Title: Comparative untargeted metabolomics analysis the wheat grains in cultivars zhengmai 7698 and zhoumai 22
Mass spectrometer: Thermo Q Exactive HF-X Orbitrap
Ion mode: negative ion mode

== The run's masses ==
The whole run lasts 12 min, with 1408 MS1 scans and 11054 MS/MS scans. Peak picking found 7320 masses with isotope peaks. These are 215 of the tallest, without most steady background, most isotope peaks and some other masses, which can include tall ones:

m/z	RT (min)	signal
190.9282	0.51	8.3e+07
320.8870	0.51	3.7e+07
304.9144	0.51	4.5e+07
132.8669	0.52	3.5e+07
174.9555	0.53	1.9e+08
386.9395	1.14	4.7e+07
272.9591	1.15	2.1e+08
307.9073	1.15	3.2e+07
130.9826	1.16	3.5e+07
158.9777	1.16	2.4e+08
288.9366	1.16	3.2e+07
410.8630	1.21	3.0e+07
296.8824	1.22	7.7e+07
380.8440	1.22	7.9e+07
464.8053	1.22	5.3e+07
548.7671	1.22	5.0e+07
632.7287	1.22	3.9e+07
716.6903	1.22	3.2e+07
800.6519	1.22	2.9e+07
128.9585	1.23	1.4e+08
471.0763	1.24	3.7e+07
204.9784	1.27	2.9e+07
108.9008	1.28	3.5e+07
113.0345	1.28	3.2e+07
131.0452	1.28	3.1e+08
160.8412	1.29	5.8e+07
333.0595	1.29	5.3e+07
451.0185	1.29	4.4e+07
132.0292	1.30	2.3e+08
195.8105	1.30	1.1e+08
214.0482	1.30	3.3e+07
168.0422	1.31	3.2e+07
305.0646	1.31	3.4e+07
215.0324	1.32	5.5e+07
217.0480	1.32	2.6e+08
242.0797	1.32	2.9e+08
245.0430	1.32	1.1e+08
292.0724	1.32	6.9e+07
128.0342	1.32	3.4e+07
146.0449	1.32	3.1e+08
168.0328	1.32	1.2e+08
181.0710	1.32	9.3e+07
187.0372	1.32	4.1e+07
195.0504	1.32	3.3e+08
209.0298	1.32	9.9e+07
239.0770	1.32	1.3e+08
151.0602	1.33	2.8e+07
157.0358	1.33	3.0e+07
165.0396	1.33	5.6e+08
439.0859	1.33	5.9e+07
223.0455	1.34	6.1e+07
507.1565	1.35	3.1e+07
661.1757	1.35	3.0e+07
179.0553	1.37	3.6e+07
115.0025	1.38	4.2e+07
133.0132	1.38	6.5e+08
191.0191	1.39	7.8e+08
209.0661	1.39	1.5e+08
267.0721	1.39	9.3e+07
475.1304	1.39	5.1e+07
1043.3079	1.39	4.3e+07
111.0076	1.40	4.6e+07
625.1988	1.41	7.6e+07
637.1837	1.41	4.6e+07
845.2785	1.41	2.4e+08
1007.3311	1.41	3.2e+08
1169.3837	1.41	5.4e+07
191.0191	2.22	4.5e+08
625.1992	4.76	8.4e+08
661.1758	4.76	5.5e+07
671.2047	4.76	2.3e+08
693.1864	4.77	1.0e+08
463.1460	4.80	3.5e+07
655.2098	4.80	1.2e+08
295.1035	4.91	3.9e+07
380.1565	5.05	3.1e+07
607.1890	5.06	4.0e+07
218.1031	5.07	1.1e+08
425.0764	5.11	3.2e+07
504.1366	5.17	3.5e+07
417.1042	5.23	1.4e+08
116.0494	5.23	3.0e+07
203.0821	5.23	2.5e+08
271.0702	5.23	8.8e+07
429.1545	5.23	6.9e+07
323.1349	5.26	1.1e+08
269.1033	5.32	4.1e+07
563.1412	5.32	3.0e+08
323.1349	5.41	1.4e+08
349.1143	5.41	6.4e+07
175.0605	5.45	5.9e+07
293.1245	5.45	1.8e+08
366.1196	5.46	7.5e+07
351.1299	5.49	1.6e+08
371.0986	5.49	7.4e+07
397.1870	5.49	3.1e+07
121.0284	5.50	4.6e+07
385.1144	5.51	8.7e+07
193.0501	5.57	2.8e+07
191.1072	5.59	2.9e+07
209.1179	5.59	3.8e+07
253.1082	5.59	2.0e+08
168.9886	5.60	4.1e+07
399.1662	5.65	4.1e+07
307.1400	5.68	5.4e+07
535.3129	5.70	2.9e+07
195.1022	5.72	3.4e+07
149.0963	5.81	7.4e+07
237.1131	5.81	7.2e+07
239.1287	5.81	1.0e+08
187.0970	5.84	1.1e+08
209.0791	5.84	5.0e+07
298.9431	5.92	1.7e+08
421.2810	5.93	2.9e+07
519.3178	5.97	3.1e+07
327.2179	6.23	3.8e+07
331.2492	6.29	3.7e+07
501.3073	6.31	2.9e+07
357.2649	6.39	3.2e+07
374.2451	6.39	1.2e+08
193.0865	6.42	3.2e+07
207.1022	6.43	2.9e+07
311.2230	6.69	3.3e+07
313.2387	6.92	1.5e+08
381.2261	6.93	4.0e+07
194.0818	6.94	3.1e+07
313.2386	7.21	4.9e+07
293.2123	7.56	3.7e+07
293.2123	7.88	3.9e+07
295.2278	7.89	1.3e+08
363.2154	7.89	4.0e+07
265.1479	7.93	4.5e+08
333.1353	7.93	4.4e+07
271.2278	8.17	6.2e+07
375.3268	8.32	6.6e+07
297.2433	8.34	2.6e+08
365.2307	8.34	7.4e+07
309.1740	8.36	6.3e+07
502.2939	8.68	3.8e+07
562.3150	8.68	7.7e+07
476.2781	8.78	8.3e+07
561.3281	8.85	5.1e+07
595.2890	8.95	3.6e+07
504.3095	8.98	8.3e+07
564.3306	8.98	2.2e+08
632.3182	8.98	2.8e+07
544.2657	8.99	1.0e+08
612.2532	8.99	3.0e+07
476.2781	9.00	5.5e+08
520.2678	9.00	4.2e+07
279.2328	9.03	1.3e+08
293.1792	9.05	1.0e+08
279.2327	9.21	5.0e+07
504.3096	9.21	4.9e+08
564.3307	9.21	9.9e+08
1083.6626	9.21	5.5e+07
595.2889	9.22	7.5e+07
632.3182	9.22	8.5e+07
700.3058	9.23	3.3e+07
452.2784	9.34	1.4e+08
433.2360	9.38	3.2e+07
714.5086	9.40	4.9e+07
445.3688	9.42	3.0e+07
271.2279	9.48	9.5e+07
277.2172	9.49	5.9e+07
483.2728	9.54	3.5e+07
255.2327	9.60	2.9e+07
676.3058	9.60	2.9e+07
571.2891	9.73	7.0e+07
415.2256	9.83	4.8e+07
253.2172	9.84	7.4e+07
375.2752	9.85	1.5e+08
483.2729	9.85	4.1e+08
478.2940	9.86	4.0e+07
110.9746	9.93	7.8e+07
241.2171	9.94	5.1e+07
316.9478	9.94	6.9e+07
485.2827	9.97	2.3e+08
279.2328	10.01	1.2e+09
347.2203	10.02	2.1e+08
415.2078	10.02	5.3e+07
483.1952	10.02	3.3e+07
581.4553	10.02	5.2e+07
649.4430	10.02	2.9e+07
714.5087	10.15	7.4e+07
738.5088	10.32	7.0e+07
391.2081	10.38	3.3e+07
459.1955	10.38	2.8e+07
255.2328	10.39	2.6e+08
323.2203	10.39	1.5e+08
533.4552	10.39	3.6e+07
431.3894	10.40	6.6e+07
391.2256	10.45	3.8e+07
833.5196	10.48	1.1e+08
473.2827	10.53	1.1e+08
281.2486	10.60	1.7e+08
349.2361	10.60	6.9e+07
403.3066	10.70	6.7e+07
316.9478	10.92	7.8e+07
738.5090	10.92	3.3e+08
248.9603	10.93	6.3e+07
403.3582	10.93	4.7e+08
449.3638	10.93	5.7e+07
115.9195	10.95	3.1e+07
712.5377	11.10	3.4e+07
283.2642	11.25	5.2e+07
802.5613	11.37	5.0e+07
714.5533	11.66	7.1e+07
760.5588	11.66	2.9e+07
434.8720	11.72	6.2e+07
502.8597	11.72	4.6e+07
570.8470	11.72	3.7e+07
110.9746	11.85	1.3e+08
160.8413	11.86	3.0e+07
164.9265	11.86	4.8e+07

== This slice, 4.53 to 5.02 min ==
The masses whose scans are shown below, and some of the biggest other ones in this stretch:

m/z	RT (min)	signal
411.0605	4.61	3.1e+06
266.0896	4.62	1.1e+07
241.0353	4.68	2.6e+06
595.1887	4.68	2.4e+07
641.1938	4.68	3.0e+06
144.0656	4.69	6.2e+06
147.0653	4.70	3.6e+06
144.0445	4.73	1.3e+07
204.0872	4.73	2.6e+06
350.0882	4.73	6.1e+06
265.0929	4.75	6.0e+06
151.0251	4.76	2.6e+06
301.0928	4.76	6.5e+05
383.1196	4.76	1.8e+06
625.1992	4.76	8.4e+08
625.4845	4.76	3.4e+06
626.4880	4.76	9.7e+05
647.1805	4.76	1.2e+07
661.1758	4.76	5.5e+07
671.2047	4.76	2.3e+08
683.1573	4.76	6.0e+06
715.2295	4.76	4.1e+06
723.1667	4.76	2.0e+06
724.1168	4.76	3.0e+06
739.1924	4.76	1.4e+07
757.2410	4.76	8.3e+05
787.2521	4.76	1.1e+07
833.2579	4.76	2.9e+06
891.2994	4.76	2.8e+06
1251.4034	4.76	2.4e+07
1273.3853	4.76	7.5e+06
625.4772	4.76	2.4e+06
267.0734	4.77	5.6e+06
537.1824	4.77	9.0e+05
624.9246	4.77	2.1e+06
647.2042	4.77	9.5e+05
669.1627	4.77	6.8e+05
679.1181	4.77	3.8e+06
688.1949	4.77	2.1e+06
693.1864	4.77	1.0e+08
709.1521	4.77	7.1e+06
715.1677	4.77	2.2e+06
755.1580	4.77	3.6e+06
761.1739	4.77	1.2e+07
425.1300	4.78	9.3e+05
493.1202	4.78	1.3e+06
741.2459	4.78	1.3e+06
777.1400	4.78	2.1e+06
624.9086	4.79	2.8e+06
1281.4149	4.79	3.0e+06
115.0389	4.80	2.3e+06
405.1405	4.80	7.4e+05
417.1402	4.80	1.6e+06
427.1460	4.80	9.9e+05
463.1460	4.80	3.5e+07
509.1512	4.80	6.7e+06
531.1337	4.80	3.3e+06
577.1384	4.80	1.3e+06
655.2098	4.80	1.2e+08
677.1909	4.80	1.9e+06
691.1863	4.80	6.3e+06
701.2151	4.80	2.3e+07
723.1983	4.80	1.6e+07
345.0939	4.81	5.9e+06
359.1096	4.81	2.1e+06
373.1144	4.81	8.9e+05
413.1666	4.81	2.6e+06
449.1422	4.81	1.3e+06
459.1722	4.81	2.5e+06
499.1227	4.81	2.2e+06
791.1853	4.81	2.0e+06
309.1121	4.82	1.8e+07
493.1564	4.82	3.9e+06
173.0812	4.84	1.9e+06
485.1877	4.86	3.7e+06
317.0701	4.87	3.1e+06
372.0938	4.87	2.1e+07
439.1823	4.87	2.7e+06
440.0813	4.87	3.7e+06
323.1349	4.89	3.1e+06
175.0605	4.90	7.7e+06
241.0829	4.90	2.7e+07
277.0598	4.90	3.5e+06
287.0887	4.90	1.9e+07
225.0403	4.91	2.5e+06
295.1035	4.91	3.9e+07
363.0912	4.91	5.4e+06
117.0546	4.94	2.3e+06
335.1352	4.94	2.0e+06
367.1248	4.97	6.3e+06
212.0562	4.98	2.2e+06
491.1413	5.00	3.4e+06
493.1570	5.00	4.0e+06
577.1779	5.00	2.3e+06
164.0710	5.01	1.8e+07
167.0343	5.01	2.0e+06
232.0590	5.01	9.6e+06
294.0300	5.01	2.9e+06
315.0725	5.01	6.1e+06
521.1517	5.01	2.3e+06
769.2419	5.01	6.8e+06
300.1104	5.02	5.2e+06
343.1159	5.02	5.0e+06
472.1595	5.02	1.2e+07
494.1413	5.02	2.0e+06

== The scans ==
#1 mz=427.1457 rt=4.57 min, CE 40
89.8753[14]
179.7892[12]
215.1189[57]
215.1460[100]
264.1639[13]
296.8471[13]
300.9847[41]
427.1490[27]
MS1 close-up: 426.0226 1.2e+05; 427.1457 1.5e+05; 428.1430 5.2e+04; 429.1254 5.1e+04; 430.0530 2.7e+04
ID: Best ion formula, uncertain: C16H27O13-. A better scan would help confirm this. Much of the strong signal is not assigned to this ion.

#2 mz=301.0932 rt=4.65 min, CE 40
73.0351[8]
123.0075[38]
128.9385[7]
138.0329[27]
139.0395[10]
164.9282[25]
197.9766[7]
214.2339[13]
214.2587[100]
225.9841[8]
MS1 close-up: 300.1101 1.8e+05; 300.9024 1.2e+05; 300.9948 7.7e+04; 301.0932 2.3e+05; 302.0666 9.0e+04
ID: Best ion formula, uncertain: C13H17O8-. Much of the strong signal is not assigned to this ion.

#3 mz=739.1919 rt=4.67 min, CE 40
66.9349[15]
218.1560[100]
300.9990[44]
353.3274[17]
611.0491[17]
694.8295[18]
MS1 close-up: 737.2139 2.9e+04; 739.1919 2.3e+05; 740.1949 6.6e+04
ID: Ion formula C27H38F3O20-; adduct and structure open. This ion alone may not settle the call. Much of the strong signal is not assigned to this ion.

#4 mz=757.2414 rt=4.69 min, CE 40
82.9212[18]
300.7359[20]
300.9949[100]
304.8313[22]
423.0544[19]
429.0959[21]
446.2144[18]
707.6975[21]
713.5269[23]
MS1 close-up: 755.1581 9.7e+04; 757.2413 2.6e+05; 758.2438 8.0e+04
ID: Candidate ion formulas, none certain: C41H42O12P-, score 0.13. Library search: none.

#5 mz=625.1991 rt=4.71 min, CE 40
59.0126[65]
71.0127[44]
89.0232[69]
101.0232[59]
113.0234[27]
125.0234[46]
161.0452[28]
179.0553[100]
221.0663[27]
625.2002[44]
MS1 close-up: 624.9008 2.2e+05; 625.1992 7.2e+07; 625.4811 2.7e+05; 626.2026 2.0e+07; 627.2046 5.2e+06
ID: [M-H]- of C25H38O18; a weak lead is COc1ccc(OC2OC(COC3OC(COC4OC(CO)C(O)C(O)C4O)C(O)C(O)C3O)C(O)C(O)C2O)cc1O or something close to it.
Peak assignments: 59.0126: C2H3O2-; 71.0127: C3H3O2-; 89.0232: C3H5O3-; 101.0232: C4H5O3-; 113.0234: C5H5O3-; 125.0234: C6H5O3-; 161.0452: C6H9O5-; 179.0553: C6H11O6-; 625.2002: C25H37O18- precursor

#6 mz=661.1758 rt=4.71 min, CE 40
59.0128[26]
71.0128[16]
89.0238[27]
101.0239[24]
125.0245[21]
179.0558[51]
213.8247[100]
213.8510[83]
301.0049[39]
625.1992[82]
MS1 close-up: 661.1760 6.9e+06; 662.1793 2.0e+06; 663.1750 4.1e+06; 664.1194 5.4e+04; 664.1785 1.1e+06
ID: Comes out with scan 5, and together they fit one molecule, C25H38O18, as [M-H]- there and [M+Cl]- here. That would make the ion C25H38ClO18-.

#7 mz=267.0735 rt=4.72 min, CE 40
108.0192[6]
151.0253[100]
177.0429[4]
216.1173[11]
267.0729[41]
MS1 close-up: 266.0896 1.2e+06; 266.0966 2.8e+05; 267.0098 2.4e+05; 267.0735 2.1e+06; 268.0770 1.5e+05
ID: Ion formula C10H11N4O5-; adduct and structure open.
Peak assignments: 108.0192: C4H2N3O-; 151.0253: C5H3N4O2-; 267.0729: C10H11N4O5- precursor

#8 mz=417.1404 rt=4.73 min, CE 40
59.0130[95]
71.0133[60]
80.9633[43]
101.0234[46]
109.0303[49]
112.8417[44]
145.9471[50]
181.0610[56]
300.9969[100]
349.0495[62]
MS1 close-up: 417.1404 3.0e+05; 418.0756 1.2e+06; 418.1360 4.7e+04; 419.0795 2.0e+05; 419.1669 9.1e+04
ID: Best ion formula, uncertain: C18H25O11-. Much of the strong signal is not assigned to this ion.

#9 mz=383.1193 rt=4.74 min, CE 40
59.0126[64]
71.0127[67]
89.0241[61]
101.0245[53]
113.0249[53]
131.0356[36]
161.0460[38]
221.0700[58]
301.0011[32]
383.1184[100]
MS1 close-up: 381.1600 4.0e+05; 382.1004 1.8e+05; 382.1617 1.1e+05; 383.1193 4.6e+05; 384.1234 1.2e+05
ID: Best ion formula, uncertain: C14H23O12-. A better scan would help confirm this.

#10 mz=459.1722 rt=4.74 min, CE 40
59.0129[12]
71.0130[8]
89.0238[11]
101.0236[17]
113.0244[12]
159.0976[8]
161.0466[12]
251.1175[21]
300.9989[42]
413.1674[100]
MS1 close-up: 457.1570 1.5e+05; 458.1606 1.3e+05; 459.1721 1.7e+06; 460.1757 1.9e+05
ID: Best ion formula, uncertain: C17H31O14-. A better scan would help confirm this.

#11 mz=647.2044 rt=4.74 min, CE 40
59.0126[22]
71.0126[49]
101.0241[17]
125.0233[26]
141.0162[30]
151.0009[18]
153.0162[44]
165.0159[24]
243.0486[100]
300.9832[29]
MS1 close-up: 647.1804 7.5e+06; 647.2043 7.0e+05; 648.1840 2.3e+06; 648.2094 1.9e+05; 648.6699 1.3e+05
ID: Best ion formula, uncertain: C24H39O20-. The spectrum may be mixed.
Peak assignments: 59.0126: C2H3O2-; 71.0126: C3H3O2-; 101.0241: C4H5O3-; 125.0233: C6H5O3-; 243.0486: C10H11O7-

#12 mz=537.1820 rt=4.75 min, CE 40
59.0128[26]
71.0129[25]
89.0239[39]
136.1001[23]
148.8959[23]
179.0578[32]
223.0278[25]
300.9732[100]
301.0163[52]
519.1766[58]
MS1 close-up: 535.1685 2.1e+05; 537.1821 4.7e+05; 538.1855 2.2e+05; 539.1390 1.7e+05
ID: Best ion formula, uncertain: C22H33O15-. Much of the strong signal is not assigned to this ion.

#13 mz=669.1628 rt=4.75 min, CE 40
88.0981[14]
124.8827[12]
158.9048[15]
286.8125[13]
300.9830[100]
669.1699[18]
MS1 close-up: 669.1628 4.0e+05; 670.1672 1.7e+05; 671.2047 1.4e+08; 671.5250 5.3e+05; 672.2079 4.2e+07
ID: Best ion formula, uncertain: C27H34NaO18-. This ion alone may not settle the call.

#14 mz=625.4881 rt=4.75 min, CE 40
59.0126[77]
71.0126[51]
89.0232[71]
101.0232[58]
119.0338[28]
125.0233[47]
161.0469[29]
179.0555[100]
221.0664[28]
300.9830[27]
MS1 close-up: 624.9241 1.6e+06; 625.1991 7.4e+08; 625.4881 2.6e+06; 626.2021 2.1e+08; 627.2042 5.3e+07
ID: No confident formula. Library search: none. The spectrum may be mixed.

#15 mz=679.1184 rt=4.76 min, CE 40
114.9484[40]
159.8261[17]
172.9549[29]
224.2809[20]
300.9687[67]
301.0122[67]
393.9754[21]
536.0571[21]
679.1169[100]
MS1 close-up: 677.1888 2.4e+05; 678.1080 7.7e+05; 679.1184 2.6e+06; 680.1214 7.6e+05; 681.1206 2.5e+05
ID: Reads as inorganic or metal-containing ion.

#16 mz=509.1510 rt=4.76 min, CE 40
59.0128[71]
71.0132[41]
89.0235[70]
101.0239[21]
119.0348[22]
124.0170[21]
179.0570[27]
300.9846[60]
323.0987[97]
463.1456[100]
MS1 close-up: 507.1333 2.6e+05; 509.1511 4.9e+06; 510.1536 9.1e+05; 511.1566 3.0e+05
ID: Ion formula C20H29O15-; adduct and structure open.

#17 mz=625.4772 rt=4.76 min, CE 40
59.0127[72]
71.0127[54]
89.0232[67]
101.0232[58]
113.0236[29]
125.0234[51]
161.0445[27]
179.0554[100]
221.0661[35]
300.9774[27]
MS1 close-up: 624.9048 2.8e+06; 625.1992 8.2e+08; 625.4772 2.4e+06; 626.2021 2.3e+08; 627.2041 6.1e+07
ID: No confident formula. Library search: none. The spectrum may be mixed.

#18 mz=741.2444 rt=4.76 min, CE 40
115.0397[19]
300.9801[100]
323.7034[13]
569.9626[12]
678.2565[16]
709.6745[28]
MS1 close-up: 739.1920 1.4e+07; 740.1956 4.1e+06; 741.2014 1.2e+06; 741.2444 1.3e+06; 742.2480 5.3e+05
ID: Best ion formula, uncertain: C30H45O21-. This ion alone may not settle the call. Much of the strong signal is not assigned to this ion.

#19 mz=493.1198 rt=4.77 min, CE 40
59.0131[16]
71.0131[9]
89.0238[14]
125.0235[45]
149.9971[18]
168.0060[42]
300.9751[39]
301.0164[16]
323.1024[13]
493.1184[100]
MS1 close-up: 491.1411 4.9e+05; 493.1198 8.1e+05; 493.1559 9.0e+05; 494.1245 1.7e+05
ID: Best ion formula, uncertain: C19H25O15-. The spectrum may be mixed.
Peak assignments: 59.0131: C2H3O2-; 71.0131: C3H3O2-; 89.0238: C3H5O3-; 125.0235: C6H5O3-; 168.0060: C7H4O5-•; 493.1184: C19H25O15- precursor
Candidates for C19H26O15 [M-H]-, with the chance of each: O=C(O)c1cc(OC2OC(CO)C(O)C(O)C2O)c(O)c(OC2OC(CO)C(O)C(O)C2O)c1, p=0.17; O=C(O)c1cc(O)c(O)c(OC2OC(COC3OC(CO)C(O)(CO)C3O)C(O)C(O)C2O)c1, p=0.09; other, p=0.74

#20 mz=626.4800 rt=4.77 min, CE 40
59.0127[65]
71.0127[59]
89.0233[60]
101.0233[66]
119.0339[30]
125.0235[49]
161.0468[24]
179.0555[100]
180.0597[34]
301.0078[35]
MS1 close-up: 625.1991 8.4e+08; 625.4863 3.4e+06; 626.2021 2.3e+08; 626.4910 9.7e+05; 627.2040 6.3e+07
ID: No confident formula. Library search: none.

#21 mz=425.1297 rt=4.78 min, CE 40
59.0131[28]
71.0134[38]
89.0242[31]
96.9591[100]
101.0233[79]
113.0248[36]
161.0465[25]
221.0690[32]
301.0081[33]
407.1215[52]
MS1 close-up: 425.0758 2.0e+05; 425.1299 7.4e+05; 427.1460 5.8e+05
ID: Best ion formula, uncertain: C16H25O13-. This ion alone may not settle the call.

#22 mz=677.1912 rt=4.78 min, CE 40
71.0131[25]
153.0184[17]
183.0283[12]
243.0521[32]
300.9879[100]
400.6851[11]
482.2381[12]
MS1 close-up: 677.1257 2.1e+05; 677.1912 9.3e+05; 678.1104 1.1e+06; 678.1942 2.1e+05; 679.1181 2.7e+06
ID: Best ion formula, uncertain: C26H38NaO19-. This ion alone may not settle the call.
Peak assignments: 71.0131: C3H3O2-; 153.0184: C7H5O4-; 183.0283: C8H7O5-

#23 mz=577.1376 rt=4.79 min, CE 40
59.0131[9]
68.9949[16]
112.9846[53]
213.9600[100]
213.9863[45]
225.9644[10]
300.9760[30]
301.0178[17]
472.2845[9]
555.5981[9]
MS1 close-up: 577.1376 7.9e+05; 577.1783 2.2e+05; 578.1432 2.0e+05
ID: Comes out with scan 16, and the two masses fit one molecule, C19H28O13, as [M+HCOO]- there and [M+HCOO+HCOONa]- here. Without that clue: Best ion formula, uncertain: C21H28F3O15-. This ion alone may not settle the call.
Peak assignments: 59.0131: C2H3O2-; 68.9949: CF3-; 112.9846: C2F3O2-; 301.0178: C11H9O10-

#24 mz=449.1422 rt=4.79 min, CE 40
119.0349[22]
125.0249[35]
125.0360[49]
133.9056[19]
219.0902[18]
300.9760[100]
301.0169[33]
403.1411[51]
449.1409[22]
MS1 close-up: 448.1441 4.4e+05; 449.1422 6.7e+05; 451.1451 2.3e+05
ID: Elutes with scan 10, and the two masses fit one molecule, C16H30O12, as [M+HCOO]- there and [M+Cl]- here. The ion is then C16H30ClO12-.

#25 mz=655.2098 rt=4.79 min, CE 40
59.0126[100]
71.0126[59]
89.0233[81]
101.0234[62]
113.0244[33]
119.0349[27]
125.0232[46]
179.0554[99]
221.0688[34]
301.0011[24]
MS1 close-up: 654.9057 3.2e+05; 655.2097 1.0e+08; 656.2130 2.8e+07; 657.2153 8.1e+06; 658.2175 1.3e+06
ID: Best ion formula, uncertain: C26H39O19-.
Peak assignments: 59.0126: C2H3O2-; 71.0126: C3H3O2-; 89.0233: C3H5O3-; 101.0234: C4H5O3-; 113.0244: C5H5O3-; 119.0349: C4H7O4-; 125.0232: C6H5O3-; 179.0554: C6H11O6-

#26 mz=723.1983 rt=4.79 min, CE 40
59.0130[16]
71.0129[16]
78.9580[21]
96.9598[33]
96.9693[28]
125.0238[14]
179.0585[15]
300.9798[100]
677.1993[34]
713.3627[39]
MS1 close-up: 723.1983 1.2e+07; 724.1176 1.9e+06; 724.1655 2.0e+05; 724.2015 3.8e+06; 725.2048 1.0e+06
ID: Appears at about the same time as scan 25, and the two masses fit one molecule, C26H40O19, as [M-H]- there and [M-H+HCOONa]- here. So this ion is probably C27H40NaO21-.

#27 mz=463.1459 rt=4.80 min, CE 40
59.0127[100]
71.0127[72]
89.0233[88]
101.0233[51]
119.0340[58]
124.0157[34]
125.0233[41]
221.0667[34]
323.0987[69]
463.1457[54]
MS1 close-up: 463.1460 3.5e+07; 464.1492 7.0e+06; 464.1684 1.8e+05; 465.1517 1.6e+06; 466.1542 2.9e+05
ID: Elutes with scan 8, and the two masses fit one molecule, C18H26O11, as [M-H]- there and [M+HCOO]- here. Without that clue: No confident formula. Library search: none.

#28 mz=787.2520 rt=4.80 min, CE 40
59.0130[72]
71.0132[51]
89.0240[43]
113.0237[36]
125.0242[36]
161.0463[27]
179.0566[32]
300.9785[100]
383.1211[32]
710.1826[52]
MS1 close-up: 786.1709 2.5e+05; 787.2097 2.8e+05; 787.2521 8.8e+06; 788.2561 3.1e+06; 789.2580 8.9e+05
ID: Best ion formula, uncertain: C31H47O23-. A better scan would help confirm this.

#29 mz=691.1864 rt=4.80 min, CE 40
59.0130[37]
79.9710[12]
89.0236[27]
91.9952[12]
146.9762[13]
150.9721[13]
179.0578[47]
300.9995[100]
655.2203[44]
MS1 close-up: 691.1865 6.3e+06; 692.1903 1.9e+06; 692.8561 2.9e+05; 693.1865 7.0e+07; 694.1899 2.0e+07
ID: Appears at about the same time as scan 25, and the two masses fit one molecule, C26H40O19, as [M-H]- there and [M+Cl]- here. So this ion is probably C26H40ClO19-.

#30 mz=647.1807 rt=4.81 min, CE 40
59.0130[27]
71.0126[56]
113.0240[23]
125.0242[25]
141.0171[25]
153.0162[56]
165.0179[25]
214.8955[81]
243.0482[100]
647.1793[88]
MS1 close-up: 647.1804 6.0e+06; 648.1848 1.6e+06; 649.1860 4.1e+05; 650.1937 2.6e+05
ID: Appears at about the same time as scan 5, and together they fit one molecule, C25H38O18, as [M-H]- there and [M+Na-2H]- here. That would make the ion C25H36NaO18-.
Peak assignments: 59.0130: C2H3O2-; 71.0126: C3H3O2-; 113.0240: C5H5O3-; 125.0242: C6H5O3-; 153.0162: C5H6NaO4-; 165.0179: C8H5O4-; 647.1793: C25H36NaO18- precursor

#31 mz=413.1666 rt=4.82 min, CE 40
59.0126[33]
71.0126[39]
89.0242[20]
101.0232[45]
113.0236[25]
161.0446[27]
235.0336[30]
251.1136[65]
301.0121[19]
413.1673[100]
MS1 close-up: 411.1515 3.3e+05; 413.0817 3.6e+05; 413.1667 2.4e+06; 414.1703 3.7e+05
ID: Elutes with scan 10, and together they fit one molecule, C16H30O12, as [M+HCOO]- there and [M-H]- here. Without that clue: No confident formula. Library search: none.

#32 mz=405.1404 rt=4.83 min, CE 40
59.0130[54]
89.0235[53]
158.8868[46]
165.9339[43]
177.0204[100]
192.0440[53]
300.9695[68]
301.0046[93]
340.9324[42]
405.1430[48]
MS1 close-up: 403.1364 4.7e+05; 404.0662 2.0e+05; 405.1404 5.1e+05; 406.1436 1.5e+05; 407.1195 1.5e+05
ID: Ion formula C17H25O11-; adduct and structure open. A better scan would help confirm this. Much of the strong signal is not assigned to this ion.

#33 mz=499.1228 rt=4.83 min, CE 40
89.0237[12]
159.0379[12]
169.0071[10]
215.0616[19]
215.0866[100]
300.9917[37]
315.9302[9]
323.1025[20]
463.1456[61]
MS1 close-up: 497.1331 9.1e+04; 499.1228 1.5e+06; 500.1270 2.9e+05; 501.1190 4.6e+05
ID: Appears at about the same time as scan 16, and together they fit one molecule, C19H28O13, as [M+HCOO]- there and [M+Cl]- here. So this ion is probably C19H28ClO13-.

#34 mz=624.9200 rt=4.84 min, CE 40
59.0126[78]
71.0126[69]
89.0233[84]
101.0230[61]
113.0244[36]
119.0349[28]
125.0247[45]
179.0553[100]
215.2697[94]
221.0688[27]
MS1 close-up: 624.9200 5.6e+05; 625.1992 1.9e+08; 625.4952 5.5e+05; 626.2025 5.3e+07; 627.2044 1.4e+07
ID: No confident formula. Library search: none. The spectrum may be mixed.

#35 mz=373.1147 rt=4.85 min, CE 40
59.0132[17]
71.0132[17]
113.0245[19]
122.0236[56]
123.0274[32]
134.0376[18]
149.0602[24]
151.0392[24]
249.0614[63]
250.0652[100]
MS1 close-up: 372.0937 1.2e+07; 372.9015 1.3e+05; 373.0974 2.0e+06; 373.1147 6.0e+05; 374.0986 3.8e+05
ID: Best ion formula, uncertain: C16H21O10-. A better scan would help confirm this. The spectrum may be mixed.

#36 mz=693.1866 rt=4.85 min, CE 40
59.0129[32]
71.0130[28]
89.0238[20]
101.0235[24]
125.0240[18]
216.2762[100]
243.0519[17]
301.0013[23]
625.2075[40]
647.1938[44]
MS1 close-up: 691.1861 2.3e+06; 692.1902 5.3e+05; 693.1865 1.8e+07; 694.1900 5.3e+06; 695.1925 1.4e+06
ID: Elutes with scan 5, and together they fit one molecule, C25H38O18, as [M-H]- there and [M-H+HCOONa]- here. Going by this scan only: Best ion formula, uncertain: C28H37O20-. This ion alone may not settle the call. Much of the strong signal is not assigned to this ion.

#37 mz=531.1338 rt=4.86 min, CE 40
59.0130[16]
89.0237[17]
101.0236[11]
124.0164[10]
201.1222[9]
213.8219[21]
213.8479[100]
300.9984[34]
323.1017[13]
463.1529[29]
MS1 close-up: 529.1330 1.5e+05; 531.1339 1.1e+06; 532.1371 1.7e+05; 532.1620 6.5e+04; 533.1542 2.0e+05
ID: Comes out with scan 8, and together they fit one molecule, C18H26O11, as [M-H]- there and [M+CF3COO]- here. That would make the ion C20H26F3O13-.

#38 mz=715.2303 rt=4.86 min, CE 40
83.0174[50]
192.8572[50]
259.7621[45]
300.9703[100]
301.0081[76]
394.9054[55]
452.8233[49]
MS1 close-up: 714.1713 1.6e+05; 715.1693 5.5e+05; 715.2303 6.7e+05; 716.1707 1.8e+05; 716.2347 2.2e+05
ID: Best ion formula, uncertain: C28H43O21-. This ion alone may not settle the call. Much of the strong signal is not assigned to this ion.

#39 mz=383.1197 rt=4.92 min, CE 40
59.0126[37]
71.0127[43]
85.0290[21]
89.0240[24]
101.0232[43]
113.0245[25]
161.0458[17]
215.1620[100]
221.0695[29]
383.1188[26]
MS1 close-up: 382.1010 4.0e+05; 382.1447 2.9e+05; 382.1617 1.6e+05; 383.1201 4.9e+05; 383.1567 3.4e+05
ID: Ion formula C14H23O12-; adduct and structure open. The spectrum may be mixed.
Peak assignments: 59.0126: C2H3O2-; 71.0127: C3H3O2-; 85.0290: C4H5O2-; 89.0240: C3H5O3-; 101.0232: C4H5O3-; 113.0245: C5H5O3-; 383.1188: C14H23O12- precursor

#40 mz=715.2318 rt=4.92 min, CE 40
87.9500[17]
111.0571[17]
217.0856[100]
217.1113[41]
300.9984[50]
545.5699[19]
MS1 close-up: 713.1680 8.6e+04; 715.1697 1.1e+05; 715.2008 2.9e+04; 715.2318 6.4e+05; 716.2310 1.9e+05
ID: Best ion formula, uncertain: C28H43O21-. This ion alone may not settle the call.

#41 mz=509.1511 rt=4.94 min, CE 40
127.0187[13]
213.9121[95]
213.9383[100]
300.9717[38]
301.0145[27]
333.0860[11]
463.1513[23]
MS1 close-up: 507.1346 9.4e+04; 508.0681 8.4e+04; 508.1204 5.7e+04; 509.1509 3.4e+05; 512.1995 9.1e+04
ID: Best ion formula, uncertain: C20H29O15-. This ion alone may not settle the call. Much of the strong signal is not assigned to this ion.

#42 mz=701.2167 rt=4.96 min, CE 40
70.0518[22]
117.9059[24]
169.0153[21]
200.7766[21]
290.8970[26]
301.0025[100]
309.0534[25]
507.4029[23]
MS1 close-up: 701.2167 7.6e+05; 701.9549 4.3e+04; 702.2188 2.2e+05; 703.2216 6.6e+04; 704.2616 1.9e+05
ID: Appears at about the same time as scan 25, and the two masses fit one molecule, C26H40O19, as [M-H]- there and [M+HCOO]- here. That would make the ion C27H41O21-.

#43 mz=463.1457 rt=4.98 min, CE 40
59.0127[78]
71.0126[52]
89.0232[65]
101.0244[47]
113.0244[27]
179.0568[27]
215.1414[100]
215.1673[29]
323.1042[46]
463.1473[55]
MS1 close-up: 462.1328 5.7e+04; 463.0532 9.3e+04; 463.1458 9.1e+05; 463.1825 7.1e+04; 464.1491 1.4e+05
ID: This mass peaks at the same time as that of scan 8, and together they fit one molecule, C18H26O11, as [M-H]- there and [M+HCOO]- here. Without that clue: No confident formula. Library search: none.

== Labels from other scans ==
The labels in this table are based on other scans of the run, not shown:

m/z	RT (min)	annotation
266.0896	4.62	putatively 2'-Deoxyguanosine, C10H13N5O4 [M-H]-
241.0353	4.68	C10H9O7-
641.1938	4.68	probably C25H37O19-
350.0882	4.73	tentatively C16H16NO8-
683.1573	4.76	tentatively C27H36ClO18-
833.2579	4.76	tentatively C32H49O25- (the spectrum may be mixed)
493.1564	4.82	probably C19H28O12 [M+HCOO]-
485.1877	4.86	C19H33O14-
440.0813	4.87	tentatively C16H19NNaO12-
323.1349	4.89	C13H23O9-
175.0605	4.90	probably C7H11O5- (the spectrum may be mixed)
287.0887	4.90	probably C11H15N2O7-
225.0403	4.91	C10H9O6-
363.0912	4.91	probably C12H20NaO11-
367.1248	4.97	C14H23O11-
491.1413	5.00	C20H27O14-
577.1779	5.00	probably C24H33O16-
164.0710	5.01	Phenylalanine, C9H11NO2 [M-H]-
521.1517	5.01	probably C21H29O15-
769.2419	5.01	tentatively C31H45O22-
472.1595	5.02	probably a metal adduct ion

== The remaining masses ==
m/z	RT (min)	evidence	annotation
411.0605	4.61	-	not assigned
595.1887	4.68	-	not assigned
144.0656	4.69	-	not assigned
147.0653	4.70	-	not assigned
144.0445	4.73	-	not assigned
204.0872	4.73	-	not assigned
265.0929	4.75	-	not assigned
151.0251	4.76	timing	probably an in-source fragment of the molecule that gives 267.0734 (C10H11N4O5-)
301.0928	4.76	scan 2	tentatively C13H17O8- (the spectrum may be mixed)
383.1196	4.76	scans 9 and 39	tentatively C14H23O12-
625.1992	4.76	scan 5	tentatively COc1ccc(OC2OC(COC3OC(COC4OC(CO)C(O)C(O)C4O)C(O)C(O)C3O)C(O)C(O)C2O)cc1O or an isomer, C25H38O18 [M-H]-
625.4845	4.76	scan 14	not assigned
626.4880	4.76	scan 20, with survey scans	probably an isotope peak of 625.4845
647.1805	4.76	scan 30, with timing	probably [M+Na-2H]- of the molecule that gives 625.1992 (C25H38O18)
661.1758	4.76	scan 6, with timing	probably [M+Cl]- of the molecule that gives 625.1992 (C25H38O18)
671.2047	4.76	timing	probably [M+HCOO]- of the molecule that gives 625.1992 (C25H38O18)
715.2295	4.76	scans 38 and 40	tentatively C28H43O21- (the spectrum may be mixed)
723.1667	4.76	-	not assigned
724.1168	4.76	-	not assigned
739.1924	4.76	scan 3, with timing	probably [M+CF3COO]- of the molecule that gives 625.1992 (C25H38O18)
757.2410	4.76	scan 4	not assigned
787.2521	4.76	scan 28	tentatively C31H47O23-
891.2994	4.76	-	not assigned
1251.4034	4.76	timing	probably [2M-H]- of the molecule that gives 625.1992 (C25H38O18)
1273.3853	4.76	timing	probably [2M+Na-2H]- of the molecule that gives 625.1992 (C25H38O18)
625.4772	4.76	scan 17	not assigned
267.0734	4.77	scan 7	C10H11N4O5-
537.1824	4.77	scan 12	tentatively C22H33O15- (the spectrum may be mixed)
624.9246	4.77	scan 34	not assigned
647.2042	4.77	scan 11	tentatively C24H39O20- (the spectrum may be mixed)
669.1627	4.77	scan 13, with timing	probably [M+Na-2H]- of the molecule that gives 683.1573 (tentatively C27H36O18)
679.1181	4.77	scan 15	probably an inorganic or metal-containing ion
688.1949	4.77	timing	probably [M+NO3]- of the molecule that gives 625.1992 (C25H38O18)
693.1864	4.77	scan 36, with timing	tentatively C28H37O20- (the spectrum may be mixed), though it may just be [M-H+HCOONa]- of the molecule that gives 625.1992 (C25H38O18)
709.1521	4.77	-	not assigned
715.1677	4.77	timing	probably [M-H+HCOONa]- of the molecule that gives 683.1573 (tentatively C27H36O18)
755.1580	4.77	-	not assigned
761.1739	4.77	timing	probably [M+CF3COO]- of the molecule that gives 683.1573 (tentatively C27H36O18)
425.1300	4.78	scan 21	tentatively C16H25O13-
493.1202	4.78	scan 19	tentatively C19H25O15- (the spectrum may be mixed)
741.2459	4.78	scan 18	tentatively C30H45O21- (the spectrum may be mixed)
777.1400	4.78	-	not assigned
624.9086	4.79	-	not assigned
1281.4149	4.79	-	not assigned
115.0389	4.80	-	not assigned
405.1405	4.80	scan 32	probably C17H25O11- (the spectrum may be mixed)
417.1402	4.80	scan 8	tentatively C18H25O11- (the spectrum may be mixed)
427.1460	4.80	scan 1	tentatively C16H27O13- (the spectrum may be mixed)
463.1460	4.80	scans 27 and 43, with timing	probably [M-H]- of the molecule that gives 509.1512 (C19H28O13)
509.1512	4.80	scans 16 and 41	probably C20H29O15-, which with 463.1460 and 499.1227 fits [M+HCOO]- of C19H28O13
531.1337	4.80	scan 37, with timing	tentatively C20H26F3O13- (the spectrum may be mixed), though it may just be [M-H+HCOONa]- of the molecule that gives 509.1512 (C19H28O13)
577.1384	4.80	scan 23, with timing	tentatively C21H28F3O15-, though it may just be [M+HCOO+HCOONa]- of the molecule that gives 509.1512 (C19H28O13)
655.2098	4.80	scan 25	tentatively C26H39O19-, which with 701.2151, 691.1863, 677.1909 and 723.1983 fits [M-H]- of C26H40O19
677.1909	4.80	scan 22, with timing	probably [M+Na-2H]- of the molecule that gives 655.2098 (tentatively C26H40O19)
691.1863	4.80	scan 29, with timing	probably [M+Cl]- of the molecule that gives 655.2098 (tentatively C26H40O19)
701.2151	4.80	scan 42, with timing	probably [M+HCOO]- of the molecule that gives 655.2098 (tentatively C26H40O19)
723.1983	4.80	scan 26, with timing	probably [M-H+HCOONa]- of the molecule that gives 655.2098 (tentatively C26H40O19)
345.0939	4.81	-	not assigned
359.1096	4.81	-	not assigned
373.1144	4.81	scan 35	tentatively C16H21O10- (the spectrum may be mixed)
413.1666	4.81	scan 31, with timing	probably [M-H]- of the molecule that gives 459.1722 (tentatively C16H30O12)
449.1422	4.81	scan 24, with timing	probably [M+Cl]- of the molecule that gives 459.1722 (tentatively C16H30O12)
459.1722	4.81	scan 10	tentatively C17H31O14-, which with 413.1666 and 449.1422 fits [M+HCOO]- of C16H30O12
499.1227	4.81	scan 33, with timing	probably [M+Cl]- of the molecule that gives 509.1512 (C19H28O13)
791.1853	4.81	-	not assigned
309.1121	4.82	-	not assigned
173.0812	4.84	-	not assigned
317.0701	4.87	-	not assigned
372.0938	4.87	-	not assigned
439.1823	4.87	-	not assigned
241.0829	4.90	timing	probably [M-H]- of the molecule that gives 287.0887 (C10H14N2O5)
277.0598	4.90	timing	probably [M+Cl]- of the molecule that gives 287.0887 (C10H14N2O5)
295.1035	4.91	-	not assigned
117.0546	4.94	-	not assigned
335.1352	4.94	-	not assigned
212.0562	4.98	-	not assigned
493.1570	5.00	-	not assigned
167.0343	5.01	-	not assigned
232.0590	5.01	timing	probably [M-H+HCOONa]- of the molecule that gives 164.0710 (Phenylalanine)
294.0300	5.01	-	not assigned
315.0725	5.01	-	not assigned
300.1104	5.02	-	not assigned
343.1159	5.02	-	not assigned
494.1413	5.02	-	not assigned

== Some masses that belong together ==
- At 4.76 min, 8 masses probably come from one molecule, tentatively COc1ccc(OC2OC(COC3OC(COC4OC(CO)C(O)C(O)C4O)C(O)C(O)C3O)C(O)C(O)C2O)cc1O or an isomer (C25H38O18): 625.1992 [M-H]-, 671.2047 [M+HCOO]-, 661.1758 [M+Cl]-, 688.1949 [M+NO3]-, 647.1805 [M+Na-2H]-, 739.1924 [M+CF3COO]-, 1251.4034 [2M-H]- and 1273.3853 [2M+Na-2H]-.
- At 4.76 min, 4 masses probably come from one molecule, C27H36O18: 683.1573 [M+Cl]-, 669.1627 [M+Na-2H]-, 715.1677 [M-H+HCOONa]- and 761.1739 [M+CF3COO]-.
- At 4.80 min, 5 masses probably come from one molecule, C26H40O19: 655.2098 [M-H]-, 701.2151 [M+HCOO]-, 691.1863 [M+Cl]-, 677.1909 [M+Na-2H]- and 723.1983 [M-H+HCOONa]-.
- At 4.80 min, 3 masses probably come from one molecule, C19H28O13: 509.1512 [M+HCOO]-, 463.1460 [M-H]- and 499.1227 [M+Cl]-.
- At 4.81 min, 3 masses probably come from one molecule, C16H30O12: 459.1722 [M+HCOO]-, 413.1666 [M-H]- and 449.1422 [M+Cl]-.
- At 4.90 min, 3 masses probably come from one molecule, C10H14N2O5: 287.0887 [M+HCOO]-, 241.0829 [M-H]- and 277.0598 [M+Cl]-.
- At 5.01 min, 2 masses probably come from one molecule, Phenylalanine (C9H11NO2): 164.0710 [M-H]- and 232.0590 [M-H+HCOONa]-.